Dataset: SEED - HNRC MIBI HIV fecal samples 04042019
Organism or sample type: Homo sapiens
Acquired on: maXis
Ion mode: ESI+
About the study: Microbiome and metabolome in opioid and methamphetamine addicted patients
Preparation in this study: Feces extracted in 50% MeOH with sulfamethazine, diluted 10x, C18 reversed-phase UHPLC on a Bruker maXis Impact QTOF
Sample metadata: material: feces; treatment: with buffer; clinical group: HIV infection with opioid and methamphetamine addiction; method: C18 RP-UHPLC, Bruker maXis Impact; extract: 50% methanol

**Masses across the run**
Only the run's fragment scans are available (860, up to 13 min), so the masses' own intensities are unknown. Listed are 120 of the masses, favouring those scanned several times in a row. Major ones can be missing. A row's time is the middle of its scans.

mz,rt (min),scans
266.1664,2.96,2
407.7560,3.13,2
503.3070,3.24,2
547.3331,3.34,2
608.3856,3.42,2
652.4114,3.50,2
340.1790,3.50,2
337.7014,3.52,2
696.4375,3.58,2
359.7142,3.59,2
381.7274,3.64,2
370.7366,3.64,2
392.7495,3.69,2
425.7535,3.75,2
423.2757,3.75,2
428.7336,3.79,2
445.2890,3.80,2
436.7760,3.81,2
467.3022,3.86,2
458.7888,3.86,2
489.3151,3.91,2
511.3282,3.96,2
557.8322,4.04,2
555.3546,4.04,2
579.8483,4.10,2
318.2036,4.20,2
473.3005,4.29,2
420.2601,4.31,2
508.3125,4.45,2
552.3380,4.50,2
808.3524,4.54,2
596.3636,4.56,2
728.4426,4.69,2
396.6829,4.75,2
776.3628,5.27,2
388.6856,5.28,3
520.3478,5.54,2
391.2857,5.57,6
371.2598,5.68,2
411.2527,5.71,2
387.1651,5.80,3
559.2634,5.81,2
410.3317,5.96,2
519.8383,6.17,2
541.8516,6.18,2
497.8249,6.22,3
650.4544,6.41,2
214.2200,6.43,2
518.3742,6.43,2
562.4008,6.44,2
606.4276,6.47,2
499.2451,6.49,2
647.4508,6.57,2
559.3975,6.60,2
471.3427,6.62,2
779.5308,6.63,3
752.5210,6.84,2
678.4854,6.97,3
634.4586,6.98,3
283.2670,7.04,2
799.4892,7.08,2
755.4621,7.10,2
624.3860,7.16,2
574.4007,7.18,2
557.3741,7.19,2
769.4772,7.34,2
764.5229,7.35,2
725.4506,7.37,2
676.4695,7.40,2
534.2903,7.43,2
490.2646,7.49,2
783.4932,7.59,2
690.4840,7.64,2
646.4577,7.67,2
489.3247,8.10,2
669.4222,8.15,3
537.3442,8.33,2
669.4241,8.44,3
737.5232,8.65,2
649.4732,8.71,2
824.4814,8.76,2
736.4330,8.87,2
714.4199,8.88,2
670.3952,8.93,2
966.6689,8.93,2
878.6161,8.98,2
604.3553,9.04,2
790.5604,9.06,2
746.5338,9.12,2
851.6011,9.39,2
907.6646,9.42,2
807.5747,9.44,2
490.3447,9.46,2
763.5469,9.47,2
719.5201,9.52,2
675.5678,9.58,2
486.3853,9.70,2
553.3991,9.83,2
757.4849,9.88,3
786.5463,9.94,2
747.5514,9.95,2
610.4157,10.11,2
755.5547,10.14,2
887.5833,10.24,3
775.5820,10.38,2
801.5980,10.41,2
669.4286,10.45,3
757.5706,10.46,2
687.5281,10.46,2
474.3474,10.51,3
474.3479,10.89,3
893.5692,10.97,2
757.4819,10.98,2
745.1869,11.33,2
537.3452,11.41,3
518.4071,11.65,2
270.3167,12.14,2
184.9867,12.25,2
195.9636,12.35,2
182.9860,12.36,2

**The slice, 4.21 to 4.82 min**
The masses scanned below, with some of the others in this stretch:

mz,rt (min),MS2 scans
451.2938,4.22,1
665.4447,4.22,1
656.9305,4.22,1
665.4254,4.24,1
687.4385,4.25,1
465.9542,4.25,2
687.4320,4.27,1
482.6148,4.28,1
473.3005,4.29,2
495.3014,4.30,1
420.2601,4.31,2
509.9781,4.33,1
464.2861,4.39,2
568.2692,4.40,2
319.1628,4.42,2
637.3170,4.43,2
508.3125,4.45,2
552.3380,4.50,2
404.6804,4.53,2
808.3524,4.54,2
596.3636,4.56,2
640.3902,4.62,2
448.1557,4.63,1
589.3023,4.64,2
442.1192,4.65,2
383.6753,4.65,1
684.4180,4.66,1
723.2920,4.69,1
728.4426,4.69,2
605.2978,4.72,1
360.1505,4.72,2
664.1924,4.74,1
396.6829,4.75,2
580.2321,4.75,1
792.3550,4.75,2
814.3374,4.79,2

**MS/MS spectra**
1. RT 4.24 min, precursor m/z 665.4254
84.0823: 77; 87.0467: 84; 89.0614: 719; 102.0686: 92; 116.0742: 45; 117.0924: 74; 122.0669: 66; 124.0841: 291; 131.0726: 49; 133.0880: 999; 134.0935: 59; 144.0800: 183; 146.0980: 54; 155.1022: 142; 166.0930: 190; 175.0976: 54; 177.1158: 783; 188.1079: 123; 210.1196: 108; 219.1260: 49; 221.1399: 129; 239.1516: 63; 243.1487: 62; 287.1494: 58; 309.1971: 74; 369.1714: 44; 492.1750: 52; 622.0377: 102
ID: By mass alone: 146.0980 C10H12N+, 89.0614 C4H9O2+, 84.0823 C5H10N+. Commonly read as 89.0614 (polyethylene glycol unit), though other structures fit. No confident formula. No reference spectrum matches.

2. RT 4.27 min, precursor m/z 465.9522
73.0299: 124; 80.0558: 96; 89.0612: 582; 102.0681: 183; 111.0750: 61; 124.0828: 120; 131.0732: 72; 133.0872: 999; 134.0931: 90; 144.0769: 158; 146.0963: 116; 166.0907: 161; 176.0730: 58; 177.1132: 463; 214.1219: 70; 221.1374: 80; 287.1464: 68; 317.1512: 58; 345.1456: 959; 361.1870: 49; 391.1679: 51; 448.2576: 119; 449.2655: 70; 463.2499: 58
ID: By mass alone: 89.0612 C4H9O2+, 73.0299 C3H5O2+. Commonly read as 89.0612 (polyethylene glycol unit), though other structures fit. No confident formula. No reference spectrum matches.

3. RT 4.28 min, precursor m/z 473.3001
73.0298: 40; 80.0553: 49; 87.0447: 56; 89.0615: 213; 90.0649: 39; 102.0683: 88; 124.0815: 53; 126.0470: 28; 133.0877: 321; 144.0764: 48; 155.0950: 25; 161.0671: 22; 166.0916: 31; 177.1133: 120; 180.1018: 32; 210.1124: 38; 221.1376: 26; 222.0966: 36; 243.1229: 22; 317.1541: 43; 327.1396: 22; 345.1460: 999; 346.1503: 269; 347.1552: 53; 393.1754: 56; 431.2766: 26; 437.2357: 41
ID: By mass alone: 89.0615 C4H9O2+, 87.0447 C4H7O2+. Commonly read as 89.0615 (polyethylene glycol unit), though other structures fit. No confident formula. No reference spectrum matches.

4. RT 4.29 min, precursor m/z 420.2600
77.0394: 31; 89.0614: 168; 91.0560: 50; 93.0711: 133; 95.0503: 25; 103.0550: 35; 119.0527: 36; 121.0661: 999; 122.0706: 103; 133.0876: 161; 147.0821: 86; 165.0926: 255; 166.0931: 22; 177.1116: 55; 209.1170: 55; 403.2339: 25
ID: [M+NH4]+ of C20H34O8, probably OCCOCCOCCOCCOCCOCCOCCOc1ccccc1. Class: Phenol ethers.
Annotated peaks: m/z 89.0614 C4H9O2+ (*CCOCCO); m/z 91.0560 C7H7+; m/z 93.0711 C7H9+; m/z 121.0661 C8H9O+ (*CCOc1ccccc1); m/z 147.0821 C10H11O+; m/z 165.0926 C10H13O2+ (*CCOCCOc1ccccc1); m/z 177.1116 C8H17O4+ (*CCOCCOCCOCCO); m/z 209.1170 C12H17O3+ (*CCOCCOCCOc1ccccc1)
Structure candidates for C20H34O8 [M+NH4]+, most likely first: OCCOCCOCCOCCOCCOCCOCCOc1ccccc1: 0.78; something else: 0.22

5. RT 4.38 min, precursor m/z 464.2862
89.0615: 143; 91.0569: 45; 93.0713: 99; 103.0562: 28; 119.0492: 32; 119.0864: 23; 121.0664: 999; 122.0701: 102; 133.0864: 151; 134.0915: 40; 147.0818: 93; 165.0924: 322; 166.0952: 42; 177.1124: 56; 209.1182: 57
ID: [M+NH4]+ of C22H38O9; best candidate, uncertain: OCCOCCOCCOCCOCCOCCOCCOCCOc1ccccc1. Class: Phenol ethers.
Annotated peaks: m/z 89.0615 C4H9O2+; m/z 93.0713 C7H9+; m/z 121.0664 C8H9O+; m/z 147.0818 C10H11O+; m/z 165.0924 C10H13O2+; m/z 177.1124 C8H17O4+; m/z 209.1182 C12H17O3+
Structure candidates for C22H38O9 [M+NH4]+, most likely first: OCCOCCOCCOCCOCCOCCOCCOCCOc1ccccc1: 0.66; something else: 0.34

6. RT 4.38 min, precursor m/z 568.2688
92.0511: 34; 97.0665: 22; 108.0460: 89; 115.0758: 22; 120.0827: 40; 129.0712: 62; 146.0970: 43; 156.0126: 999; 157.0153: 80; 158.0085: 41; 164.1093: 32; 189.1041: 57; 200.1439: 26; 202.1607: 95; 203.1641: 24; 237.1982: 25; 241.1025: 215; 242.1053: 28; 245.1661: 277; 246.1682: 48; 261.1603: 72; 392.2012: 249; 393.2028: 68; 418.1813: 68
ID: Ion C27H42N3O8S+, likely [M+H]+ of C27H41N3O8S; structure open. Class: Benzene and substituted derivatives.
Annotated peaks: m/z 108.0460 C6H6NO+; m/z 120.0827 C8H10N+; m/z 129.0712 C10H9+; m/z 146.0970 C10H12N+; m/z 156.0126 C6H6NO2S+; m/z 189.1041 C11H13N2O+; m/z 202.1607 C14H20N+; m/z 245.1661 C15H21N2O+; m/z 261.1603 C15H21N2O2+; m/z 392.2012 C20H30N3O3S+ (loss of C7H12O5)

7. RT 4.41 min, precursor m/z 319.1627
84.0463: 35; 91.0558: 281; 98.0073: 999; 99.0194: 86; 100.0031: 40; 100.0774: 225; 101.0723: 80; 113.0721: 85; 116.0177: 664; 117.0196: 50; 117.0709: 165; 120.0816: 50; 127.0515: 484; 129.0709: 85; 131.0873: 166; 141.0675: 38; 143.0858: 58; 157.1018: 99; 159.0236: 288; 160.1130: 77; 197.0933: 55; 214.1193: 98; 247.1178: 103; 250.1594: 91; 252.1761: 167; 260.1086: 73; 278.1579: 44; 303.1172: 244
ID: By mass alone: 131.0873 C10H11+, 117.0709 C9H9+, 113.0721 C5H9N2O+, 101.0723 C4H9N2O+. No confident formula. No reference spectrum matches.

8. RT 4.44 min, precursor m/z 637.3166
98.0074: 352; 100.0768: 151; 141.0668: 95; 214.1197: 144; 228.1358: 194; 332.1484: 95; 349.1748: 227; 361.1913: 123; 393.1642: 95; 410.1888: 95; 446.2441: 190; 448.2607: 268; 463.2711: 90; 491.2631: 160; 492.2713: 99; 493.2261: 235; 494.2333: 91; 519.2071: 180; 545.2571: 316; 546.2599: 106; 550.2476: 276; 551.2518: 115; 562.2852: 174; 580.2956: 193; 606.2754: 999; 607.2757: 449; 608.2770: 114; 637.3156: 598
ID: [M+H]+ of C33H44N6O5S, probably CNC(=O)NC(CCN1CCOCC1)C(=O)NC(CCC(Cc1ccccc1)NC(=O)OCc1cncs1)Cc1ccccc1. Class: Carboxylic acids and derivatives.
Annotated peaks: m/z 98.0074 C4H4NS+ (*Cc1cncs1); m/z 100.0768 C5H10NO+ methylene-morpholinium; m/z 141.0668 C6H9N2O2+; m/z 214.1197 C9H16N3O3+; m/z 228.1358 C10H18N3O3+ (*C(=O)C(CCN1CCOCC1)NC(=O)NC); m/z 491.2631 C27H35N6OS+ (loss of C6H10O4); m/z 519.2071 C28H31N4O4S+ (loss of C5H14N2O); m/z 550.2476 C29H36N5O4S+ (loss of C4H9NO); m/z 562.2852 C31H40N5O3S+ (loss of C2H5NO2); m/z 580.2956 C31H42N5O4S+ (loss of C2H3NO); m/z 606.2754 C32H40N5O5S+ (loss of CH5N); m/z 607.2757 C31H39N6O5S+ (loss of C2H6); m/z 637.3156 C33H45N6O5S+ (precursor)
Structure candidates for C33H44N6O5S [M+H]+, most likely first: CNC(=O)NC(CCN1CCOCC1)C(=O)NC(CCC(Cc1ccccc1)NC(=O)OCc1cncs1)Cc1ccccc1: 0.79; something else: 0.21

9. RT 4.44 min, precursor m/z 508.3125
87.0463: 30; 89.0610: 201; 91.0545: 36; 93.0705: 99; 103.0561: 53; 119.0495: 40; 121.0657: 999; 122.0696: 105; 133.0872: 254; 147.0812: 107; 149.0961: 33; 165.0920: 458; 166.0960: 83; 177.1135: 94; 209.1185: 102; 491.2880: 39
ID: [M+NH4]+ of C24H42O10, probably OCCOCCOCCOCCOCCOCCOCCOCCOCCOc1ccccc1. Class: Phenol ethers.
Annotated peaks: m/z 89.0610 C4H9O2+ (*CCOCCO); m/z 93.0705 C7H9+; m/z 103.0561 C8H7+; m/z 121.0657 C8H9O+ (*CCOc1ccccc1); m/z 147.0812 C10H11O+; m/z 165.0920 C10H13O2+ (*CCOCCOc1ccccc1); m/z 177.1135 C8H17O4+ (*CCOCCOCCOCCO); m/z 209.1185 C12H17O3+ (*CCOCCOCCOc1ccccc1)
Structure candidates for C24H42O10 [M+NH4]+, most likely first: OCCOCCOCCOCCOCCOCCOCCOCCOCCOc1ccccc1: 0.75; something else: 0.25

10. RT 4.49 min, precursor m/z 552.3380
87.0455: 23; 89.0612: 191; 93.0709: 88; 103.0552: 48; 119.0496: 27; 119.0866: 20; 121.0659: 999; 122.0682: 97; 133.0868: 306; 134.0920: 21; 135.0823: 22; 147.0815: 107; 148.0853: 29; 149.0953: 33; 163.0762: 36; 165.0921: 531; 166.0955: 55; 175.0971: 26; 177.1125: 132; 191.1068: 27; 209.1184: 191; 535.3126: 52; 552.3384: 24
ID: [M+NH4]+ of C26H46O11, probably OCCOCCOCCOCCOCCOCCOCCOCCOCCOCCOc1ccccc1. Class: Phenol ethers.
Annotated peaks: m/z 89.0612 C4H9O2+ (*CCOCCO); m/z 93.0709 C7H9+; m/z 103.0552 C8H7+; m/z 121.0659 C8H9O+ (*CCOc1ccccc1); m/z 147.0815 C10H11O+; m/z 165.0921 C10H13O2+ (*CCOCCOc1ccccc1); m/z 177.1125 C8H17O4+ (*CCOCCOCCOCCO); m/z 209.1184 C12H17O3+ (*CCOCCOCCOc1ccccc1); m/z 535.3126 C26H47O11+ (loss of NH3); m/z 552.3384 C26H50NO11+ (precursor)
Structure candidates for C26H46O11 [M+NH4]+, most likely first: OCCOCCOCCOCCOCCOCCOCCOCCOCCOCCOc1ccccc1: 0.73; something else: 0.27

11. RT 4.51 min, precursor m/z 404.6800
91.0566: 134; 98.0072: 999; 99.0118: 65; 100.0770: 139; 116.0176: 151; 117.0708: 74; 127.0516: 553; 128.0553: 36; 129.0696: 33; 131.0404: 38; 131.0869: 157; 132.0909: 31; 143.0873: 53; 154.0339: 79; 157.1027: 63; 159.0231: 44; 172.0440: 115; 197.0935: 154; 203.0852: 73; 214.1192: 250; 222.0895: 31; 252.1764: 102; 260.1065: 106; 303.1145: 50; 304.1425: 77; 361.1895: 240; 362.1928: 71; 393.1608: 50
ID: By mass alone: 157.1027 C12H13+, 143.0873 C11H11+, 131.0869 C10H11+, 117.0708 C9H9+. No confident formula. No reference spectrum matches.

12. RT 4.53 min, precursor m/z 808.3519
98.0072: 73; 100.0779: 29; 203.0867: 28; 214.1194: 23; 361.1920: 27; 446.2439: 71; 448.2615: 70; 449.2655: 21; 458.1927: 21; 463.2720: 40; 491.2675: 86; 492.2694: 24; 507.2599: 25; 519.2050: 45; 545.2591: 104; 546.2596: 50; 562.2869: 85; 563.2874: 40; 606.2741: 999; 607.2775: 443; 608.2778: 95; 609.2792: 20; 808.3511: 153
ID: Ion C40H54N7O7S2+, likely [M+H]+ of C40H53N7O7S2; structure open. Class: Carboxylic acids and derivatives.
Annotated peaks: m/z 98.0072 C4H4NS+; m/z 808.3511 C40H54N7O7S2+ (precursor)
Structure candidates for C40H53N7O7S2 [M+H]+, most likely first: CN(Cc1csc(C(C)(C)OO)n1)C(=O)NC(CCN1CCOCC1)C(=O)NC(CCC(Cc1ccccc1)NC(=O)OCc1cncs1)Cc1ccccc1 (in silico): 0.08; CN(Cc1csc(C(C)(O)CO)n1)C(=O)NC(CCN1CCOCC1)C(=O)NC(CCC(Cc1ccccc1)NC(=O)OCc1cncs1)Cc1ccccc1 (in silico): 0.07; something else: 0.85

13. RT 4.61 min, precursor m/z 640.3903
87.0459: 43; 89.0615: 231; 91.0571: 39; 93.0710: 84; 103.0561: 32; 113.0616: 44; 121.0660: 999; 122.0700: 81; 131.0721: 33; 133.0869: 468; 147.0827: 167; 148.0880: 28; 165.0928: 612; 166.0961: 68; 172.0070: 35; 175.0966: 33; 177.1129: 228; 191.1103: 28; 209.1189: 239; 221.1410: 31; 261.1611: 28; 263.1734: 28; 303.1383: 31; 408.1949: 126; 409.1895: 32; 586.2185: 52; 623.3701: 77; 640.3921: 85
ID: [M+NH4]+ of C30H54O13, probably OCCOCCOCCOCCOCCOCCOCCOCCOCCOCCOCCOCCOc1ccccc1. Class: Phenol ethers.
Annotated peaks: m/z 87.0459 C4H7O2+; m/z 89.0615 C4H9O2+ (*CCOCCO); m/z 93.0710 C7H9+; m/z 113.0616 C6H9O2+; m/z 121.0660 C8H9O+ (*CCOc1ccccc1); m/z 147.0827 C10H11O+; m/z 165.0928 C10H13O2+ (*CCOCCOc1ccccc1); m/z 177.1129 C8H17O4+ (*CCOCCOCCOCCO); m/z 209.1189 C12H17O3+ (*CCOCCOCCOc1ccccc1); m/z 623.3701 C30H55O13+ (loss of NH3); m/z 640.3921 C30H58NO13+ (precursor)
Structure candidates for C30H54O13 [M+NH4]+, most likely first: OCCOCCOCCOCCOCCOCCOCCOCCOCCOCCOCCOCCOc1ccccc1: 0.73; something else: 0.27

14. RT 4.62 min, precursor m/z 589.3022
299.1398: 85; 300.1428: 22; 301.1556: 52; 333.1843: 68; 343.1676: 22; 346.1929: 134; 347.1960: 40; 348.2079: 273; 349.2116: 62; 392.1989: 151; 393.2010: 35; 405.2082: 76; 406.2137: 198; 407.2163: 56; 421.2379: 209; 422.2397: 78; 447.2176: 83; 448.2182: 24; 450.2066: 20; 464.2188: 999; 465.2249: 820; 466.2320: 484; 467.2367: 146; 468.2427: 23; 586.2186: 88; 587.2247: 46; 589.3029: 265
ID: Ion C33H41N4O6+, likely [M+H]+ of C33H40N4O6; structure open. Class: Tetrapyrroles and derivatives.
Annotated peaks: m/z 346.1929 C22H24N3O+; m/z 348.2079 C22H26N3O+; m/z 392.1989 C23H26N3O3+ (loss of C10H15NO3); m/z 406.2137 C24H28N3O3+ (loss of C9H13NO3); m/z 447.2176 C28H31O5+ (loss of C5H10N4O); m/z 464.2188 C26H30N3O5+ (loss of C7H11NO); m/z 465.2249 C30H29N2O3+; m/z 589.3029 C33H41N4O6+ (precursor)
Structure candidates for C33H40N4O6 [M+H]+, most likely first: CC=C1C(=CC2=NC(=Cc3[nH]c(CC4NC(=O)C(CC)=C4C)c(C)c3CCC(=O)O)C(CCC(=O)O)=C2C)NC(=O)C1C (in silico): 0.13; something else: 0.87

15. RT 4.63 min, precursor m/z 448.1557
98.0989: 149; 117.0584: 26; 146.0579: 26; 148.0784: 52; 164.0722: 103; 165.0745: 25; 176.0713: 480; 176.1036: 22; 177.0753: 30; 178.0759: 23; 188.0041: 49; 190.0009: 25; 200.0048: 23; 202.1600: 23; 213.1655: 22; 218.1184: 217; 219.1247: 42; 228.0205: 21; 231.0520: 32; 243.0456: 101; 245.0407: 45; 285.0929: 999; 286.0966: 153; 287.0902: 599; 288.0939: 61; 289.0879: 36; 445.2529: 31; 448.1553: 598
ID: [M+H]+ of C23H27Cl2N3O2, probably Aripiprazole, O=C1CCc2ccc(OCCCCN3CCN(c4cccc(Cl)c4Cl)CC3)cc2N1. Class: Diazinanes.
Annotated peaks: m/z 164.0722 C9H10NO2+ (*Oc1ccc2c(c1)NC(=O)CC2); m/z 176.0713 C10H10NO2+ (*COc1ccc2c(c1)NC(=O)CC2); m/z 218.1184 C13H16NO2+ (*CCCCOc1ccc2c(c1)NC(=O)CC2); m/z 285.0929 C14H19Cl2N2+ (*CCCCN1CCN(c2cccc(Cl)c2Cl)CC1); m/z 448.1553 C23H28Cl2N3O2+ (precursor)
Structure candidates for C23H27Cl2N3O2 [M+H]+, most likely first: Aripiprazole, O=C1CCc2ccc(OCCCCN3CCN(c4cccc(Cl)c4Cl)CC3)cc2N1: 0.88; something else: 0.12

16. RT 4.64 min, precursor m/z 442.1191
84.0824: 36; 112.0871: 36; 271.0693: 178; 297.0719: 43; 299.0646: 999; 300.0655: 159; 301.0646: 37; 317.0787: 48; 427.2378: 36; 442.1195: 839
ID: [M+Na]+ of C20H19F2N3O5, probably Dolutegravir, CC1CCOC2Cn3cc(C(=O)NCc4ccc(F)cc4F)c(=O)c(O)c3C(=O)N12. Class: Pyridines and derivatives.
Structure candidates for C20H19F2N3O5 [M+Na]+, most likely first: Dolutegravir, CC1CCOC2Cn3cc(C(=O)NCc4ccc(F)cc4F)c(=O)c(O)c3C(=O)N12: 0.87; something else: 0.13

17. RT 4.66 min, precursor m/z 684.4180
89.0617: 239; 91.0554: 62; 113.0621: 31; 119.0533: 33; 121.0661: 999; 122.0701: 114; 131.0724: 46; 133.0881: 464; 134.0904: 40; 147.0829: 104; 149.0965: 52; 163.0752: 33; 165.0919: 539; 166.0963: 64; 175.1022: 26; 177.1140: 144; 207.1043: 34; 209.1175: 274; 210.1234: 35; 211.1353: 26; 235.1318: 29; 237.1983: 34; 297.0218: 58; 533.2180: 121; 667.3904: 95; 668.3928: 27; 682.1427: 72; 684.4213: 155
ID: [M+NH4]+ of C32H58O14; best candidate, uncertain: OCCOCCOCCOCCOCCOCCOCCOCCOCCOCCOCCOCCOCCOc1ccccc1. Class: Phenol ethers.
Annotated peaks: m/z 89.0617 C4H9O2+; m/z 91.0554 C7H7+; m/z 121.0661 C8H9O+; m/z 131.0724 C6H11O3+; m/z 147.0829 C10H11O+; m/z 149.0965 C10H13O+; m/z 165.0919 C10H13O2+; m/z 177.1140 C8H17O4+; m/z 209.1175 C12H17O3+; m/z 667.3904 C32H59O14+ (loss of NH3); m/z 684.4213 C32H62NO14+ (precursor)
Structure candidates for C32H58O14 [M+NH4]+, most likely first: OCCOCCOCCOCCOCCOCCOCCOCCOCCOCCOCCOCCOCCOc1ccccc1: 0.57; something else: 0.43

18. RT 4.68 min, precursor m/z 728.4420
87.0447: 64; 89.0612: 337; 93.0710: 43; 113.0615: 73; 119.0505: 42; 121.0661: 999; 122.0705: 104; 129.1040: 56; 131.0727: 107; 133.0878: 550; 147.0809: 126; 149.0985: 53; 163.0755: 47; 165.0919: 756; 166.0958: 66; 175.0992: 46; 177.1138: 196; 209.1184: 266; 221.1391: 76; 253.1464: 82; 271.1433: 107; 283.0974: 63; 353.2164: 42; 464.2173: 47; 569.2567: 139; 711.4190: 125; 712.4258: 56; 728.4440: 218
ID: [M+NH4]+ of C34H62O15; best candidate, uncertain: OCCOCCOCCOCCOCCOCCOCCOCCOCCOCCOCCOCCOCCOCCOc1ccccc1. Class: Phenol ethers.
Annotated peaks: m/z 87.0447 C4H7O2+; m/z 89.0612 C4H9O2+; m/z 93.0710 C7H9+; m/z 113.0615 C6H9O2+; m/z 119.0505 C8H7O+; m/z 121.0661 C8H9O+; m/z 131.0727 C6H11O3+; m/z 147.0809 C10H11O+; m/z 149.0985 C10H13O+; m/z 163.0755 C10H11O2+; m/z 165.0919 C10H13O2+; m/z 175.0992 C8H15O4+; m/z 177.1138 C8H17O4+; m/z 209.1184 C12H17O3+; m/z 221.1391 C10H21O5+; m/z 253.1464 C14H21O4+; m/z 283.0974 C17H15O4+; m/z 711.4190 C34H63O15+ (loss of NH3); m/z 728.4440 C34H66NO15+ (precursor)
Structure candidates for C34H62O15 [M+NH4]+, most likely first: OCCOCCOCCOCCOCCOCCOCCOCCOCCOCCOCCOCCOCCOCCOc1ccccc1: 0.66; something else: 0.34

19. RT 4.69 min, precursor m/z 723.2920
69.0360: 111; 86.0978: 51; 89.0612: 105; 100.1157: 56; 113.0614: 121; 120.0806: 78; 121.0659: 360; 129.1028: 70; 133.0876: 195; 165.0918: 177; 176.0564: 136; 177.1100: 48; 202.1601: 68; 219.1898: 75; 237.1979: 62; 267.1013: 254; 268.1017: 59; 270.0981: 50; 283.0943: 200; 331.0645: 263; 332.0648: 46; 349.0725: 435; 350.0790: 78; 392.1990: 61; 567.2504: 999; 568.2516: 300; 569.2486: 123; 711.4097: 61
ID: By mass alone: 89.0612 C4H9O2+, 86.0978 C5H12N+. No confident formula. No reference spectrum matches.

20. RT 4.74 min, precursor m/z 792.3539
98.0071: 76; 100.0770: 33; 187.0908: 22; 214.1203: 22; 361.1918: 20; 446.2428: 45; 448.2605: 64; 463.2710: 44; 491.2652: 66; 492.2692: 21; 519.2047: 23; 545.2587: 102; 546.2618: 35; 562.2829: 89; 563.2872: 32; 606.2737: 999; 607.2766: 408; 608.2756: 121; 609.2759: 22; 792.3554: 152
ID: [M+H]+ of C40H53N7O6S2; best candidate, uncertain: CN(Cc1csc(C(C)(C)O)n1)C(=O)NC(CCN1CCOCC1)C(=O)NC(CCC(Cc1ccccc1)NC(=O)OCc1cncs1)Cc1ccccc1. Class: Carboxylic acids and derivatives.
Annotated peaks: m/z 98.0071 C4H4NS+; m/z 792.3554 C40H54N7O6S2+ (precursor)
Structure candidates for C40H53N7O6S2 [M+H]+, most likely first: CN(Cc1csc(C(C)(C)O)n1)C(=O)NC(CCN1CCOCC1)C(=O)NC(CCC(Cc1ccccc1)NC(=O)OCc1cncs1)Cc1ccccc1: 0.60; CC(CO)c1nc(CN(C)C(=O)NC(CCN2CCOCC2)C(=O)NC(CCC(Cc2ccccc2)NC(=O)OCc2cncs2)Cc2ccccc2)cs1 (in silico): 0.04; something else: 0.36

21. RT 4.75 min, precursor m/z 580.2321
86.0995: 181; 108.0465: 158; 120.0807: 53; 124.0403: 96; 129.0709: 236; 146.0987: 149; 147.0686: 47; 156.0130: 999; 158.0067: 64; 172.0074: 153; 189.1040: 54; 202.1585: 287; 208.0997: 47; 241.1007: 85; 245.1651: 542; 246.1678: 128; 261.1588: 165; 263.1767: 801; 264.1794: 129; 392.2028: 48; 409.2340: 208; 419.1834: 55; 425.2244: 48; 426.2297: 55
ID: Best ion formula, uncertain: C27H38N3O9S+.
Annotated peaks: m/z 108.0465 C6H6NO+; m/z 120.0807 C8H10N+; m/z 124.0403 C6H6NO2+; m/z 129.0709 C10H9+; m/z 146.0987 C10H12N+; m/z 156.0130 C6H6NO2S+; m/z 172.0074 C6H6NO3S+; m/z 189.1040 C11H13N2O+; m/z 245.1651 C15H21N2O+; m/z 263.1767 C15H23N2O2+

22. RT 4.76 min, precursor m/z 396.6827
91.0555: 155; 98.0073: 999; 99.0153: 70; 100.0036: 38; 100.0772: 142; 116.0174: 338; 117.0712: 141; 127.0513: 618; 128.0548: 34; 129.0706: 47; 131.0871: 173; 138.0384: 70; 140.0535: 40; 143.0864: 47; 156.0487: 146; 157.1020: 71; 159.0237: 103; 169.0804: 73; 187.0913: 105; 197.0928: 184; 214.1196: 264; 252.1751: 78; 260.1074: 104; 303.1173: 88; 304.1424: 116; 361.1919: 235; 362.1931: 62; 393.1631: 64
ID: By mass alone: 131.0871 C10H11+, 117.0712 C9H9+, 91.0555 C7H7+. Commonly read as 91.0555 (benzyl or tropylium), though other structures fit. No confident formula. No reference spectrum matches.

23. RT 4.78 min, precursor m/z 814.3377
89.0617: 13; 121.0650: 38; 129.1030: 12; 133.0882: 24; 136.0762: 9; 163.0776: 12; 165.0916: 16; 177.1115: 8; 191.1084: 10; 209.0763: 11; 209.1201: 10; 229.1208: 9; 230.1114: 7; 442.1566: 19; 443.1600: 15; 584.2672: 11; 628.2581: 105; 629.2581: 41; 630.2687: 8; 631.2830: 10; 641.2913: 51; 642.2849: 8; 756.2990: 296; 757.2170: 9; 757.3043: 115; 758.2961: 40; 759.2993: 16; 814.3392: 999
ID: Comes out with scan 20, and the two masses fit one molecule, C40H53N7O6S2, as [M+H]+ there and [M+Na]+ here. [M+Na]+ of C40H53N7O6S2; best candidate, uncertain: CN(Cc1csc(C(C)(C)O)n1)C(=O)NC(CCN1CCOCC1)C(=O)NC(CCC(Cc1ccccc1)NC(=O)OCc1cncs1)Cc1ccccc1.
Annotated peaks: m/z 121.0650 C8H9O+; m/z 129.1030 C6H13N2O+; m/z 814.3392 C40H53N7NaO6S2+ (precursor)
Structure candidates for C40H53N7O6S2 [M+Na]+, most likely first: CN(Cc1csc(C(C)(C)O)n1)C(=O)NC(CCN1CCOCC1)C(=O)NC(CCC(Cc1ccccc1)NC(=O)OCc1cncs1)Cc1ccccc1: 0.67; something else: 0.33

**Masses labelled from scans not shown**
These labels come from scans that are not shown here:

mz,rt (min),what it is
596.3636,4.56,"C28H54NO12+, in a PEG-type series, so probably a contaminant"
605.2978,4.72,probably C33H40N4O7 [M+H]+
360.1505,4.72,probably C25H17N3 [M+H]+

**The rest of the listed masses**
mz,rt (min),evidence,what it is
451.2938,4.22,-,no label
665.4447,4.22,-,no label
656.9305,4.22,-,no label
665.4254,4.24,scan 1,no label
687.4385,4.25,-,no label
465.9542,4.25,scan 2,no label
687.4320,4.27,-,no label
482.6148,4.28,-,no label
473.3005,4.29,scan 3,no label
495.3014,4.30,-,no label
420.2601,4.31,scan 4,"likely OCCOCCOCCOCCOCCOCCOCCOc1ccccc1, C20H34O8 [M+NH4]+, usually a lab contaminant"
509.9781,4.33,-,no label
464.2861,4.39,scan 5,"tentatively OCCOCCOCCOCCOCCOCCOCCOCCOc1ccccc1, C22H38O9 [M+NH4]+, usually a lab contaminant"
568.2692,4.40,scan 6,probably C27H41N3O8S [M+H]+
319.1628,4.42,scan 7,no label
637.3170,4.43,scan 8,"likely CNC(=O)NC(CCN1CCOCC1)C(=O)NC(CCC(Cc1ccccc1)NC(=O)OCc1cncs1)Cc1ccccc1, C33H44N6O5S [M+H]+"
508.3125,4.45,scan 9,"likely OCCOCCOCCOCCOCCOCCOCCOCCOCCOc1ccccc1, C24H42O10 [M+NH4]+, usually a lab contaminant"
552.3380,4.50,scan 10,"likely OCCOCCOCCOCCOCCOCCOCCOCCOCCOCCOc1ccccc1, C26H46O11 [M+NH4]+, usually a lab contaminant"
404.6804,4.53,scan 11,no label
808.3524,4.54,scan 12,probably C40H53N7O7S2 [M+H]+
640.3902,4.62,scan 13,"likely OCCOCCOCCOCCOCCOCCOCCOCCOCCOCCOCCOCCOc1ccccc1, C30H54O13 [M+NH4]+, usually a lab contaminant"
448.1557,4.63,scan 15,"likely Aripiprazole, C23H27Cl2N3O2 [M+H]+"
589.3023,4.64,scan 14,probably C33H40N4O6 [M+H]+
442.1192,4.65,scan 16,"likely Dolutegravir, C20H19F2N3O5 [M+Na]+"
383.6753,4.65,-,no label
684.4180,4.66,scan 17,"tentatively OCCOCCOCCOCCOCCOCCOCCOCCOCCOCCOCCOCCOCCOc1ccccc1, C32H58O14 [M+NH4]+, usually a lab contaminant"
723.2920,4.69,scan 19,no label
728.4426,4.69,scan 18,"tentatively OCCOCCOCCOCCOCCOCCOCCOCCOCCOCCOCCOCCOCCOCCOc1ccccc1, C34H62O15 [M+NH4]+, usually a lab contaminant"
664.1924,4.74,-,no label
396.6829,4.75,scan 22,no label
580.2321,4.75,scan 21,tentatively C27H38N3O9S+
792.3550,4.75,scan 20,"tentatively CN(Cc1csc(C(C)(C)O)n1)C(=O)NC(CCN1CCOCC1)C(=O)NC(CCC(Cc1ccccc1)NC(=O)OCc1cncs1)Cc1ccccc1, C40H53N7O6S2 [M+H]+"
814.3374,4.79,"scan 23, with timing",probably [M+Na]+ of the molecule that gives 792.3550 (C40H53N7O6S2)

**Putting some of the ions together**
- At 4.75 min, 2 masses probably come from one molecule, tentatively CN(Cc1csc(C(C)(C)O)n1)C(=O)NC(CCN1CCOCC1)C(=O)NC(CCC(Cc1ccccc1)NC(=O)OCc1cncs1)Cc1ccccc1 (C40H53N7O6S2): 792.3550 [M+H]+ and 814.3374 [M+Na]+.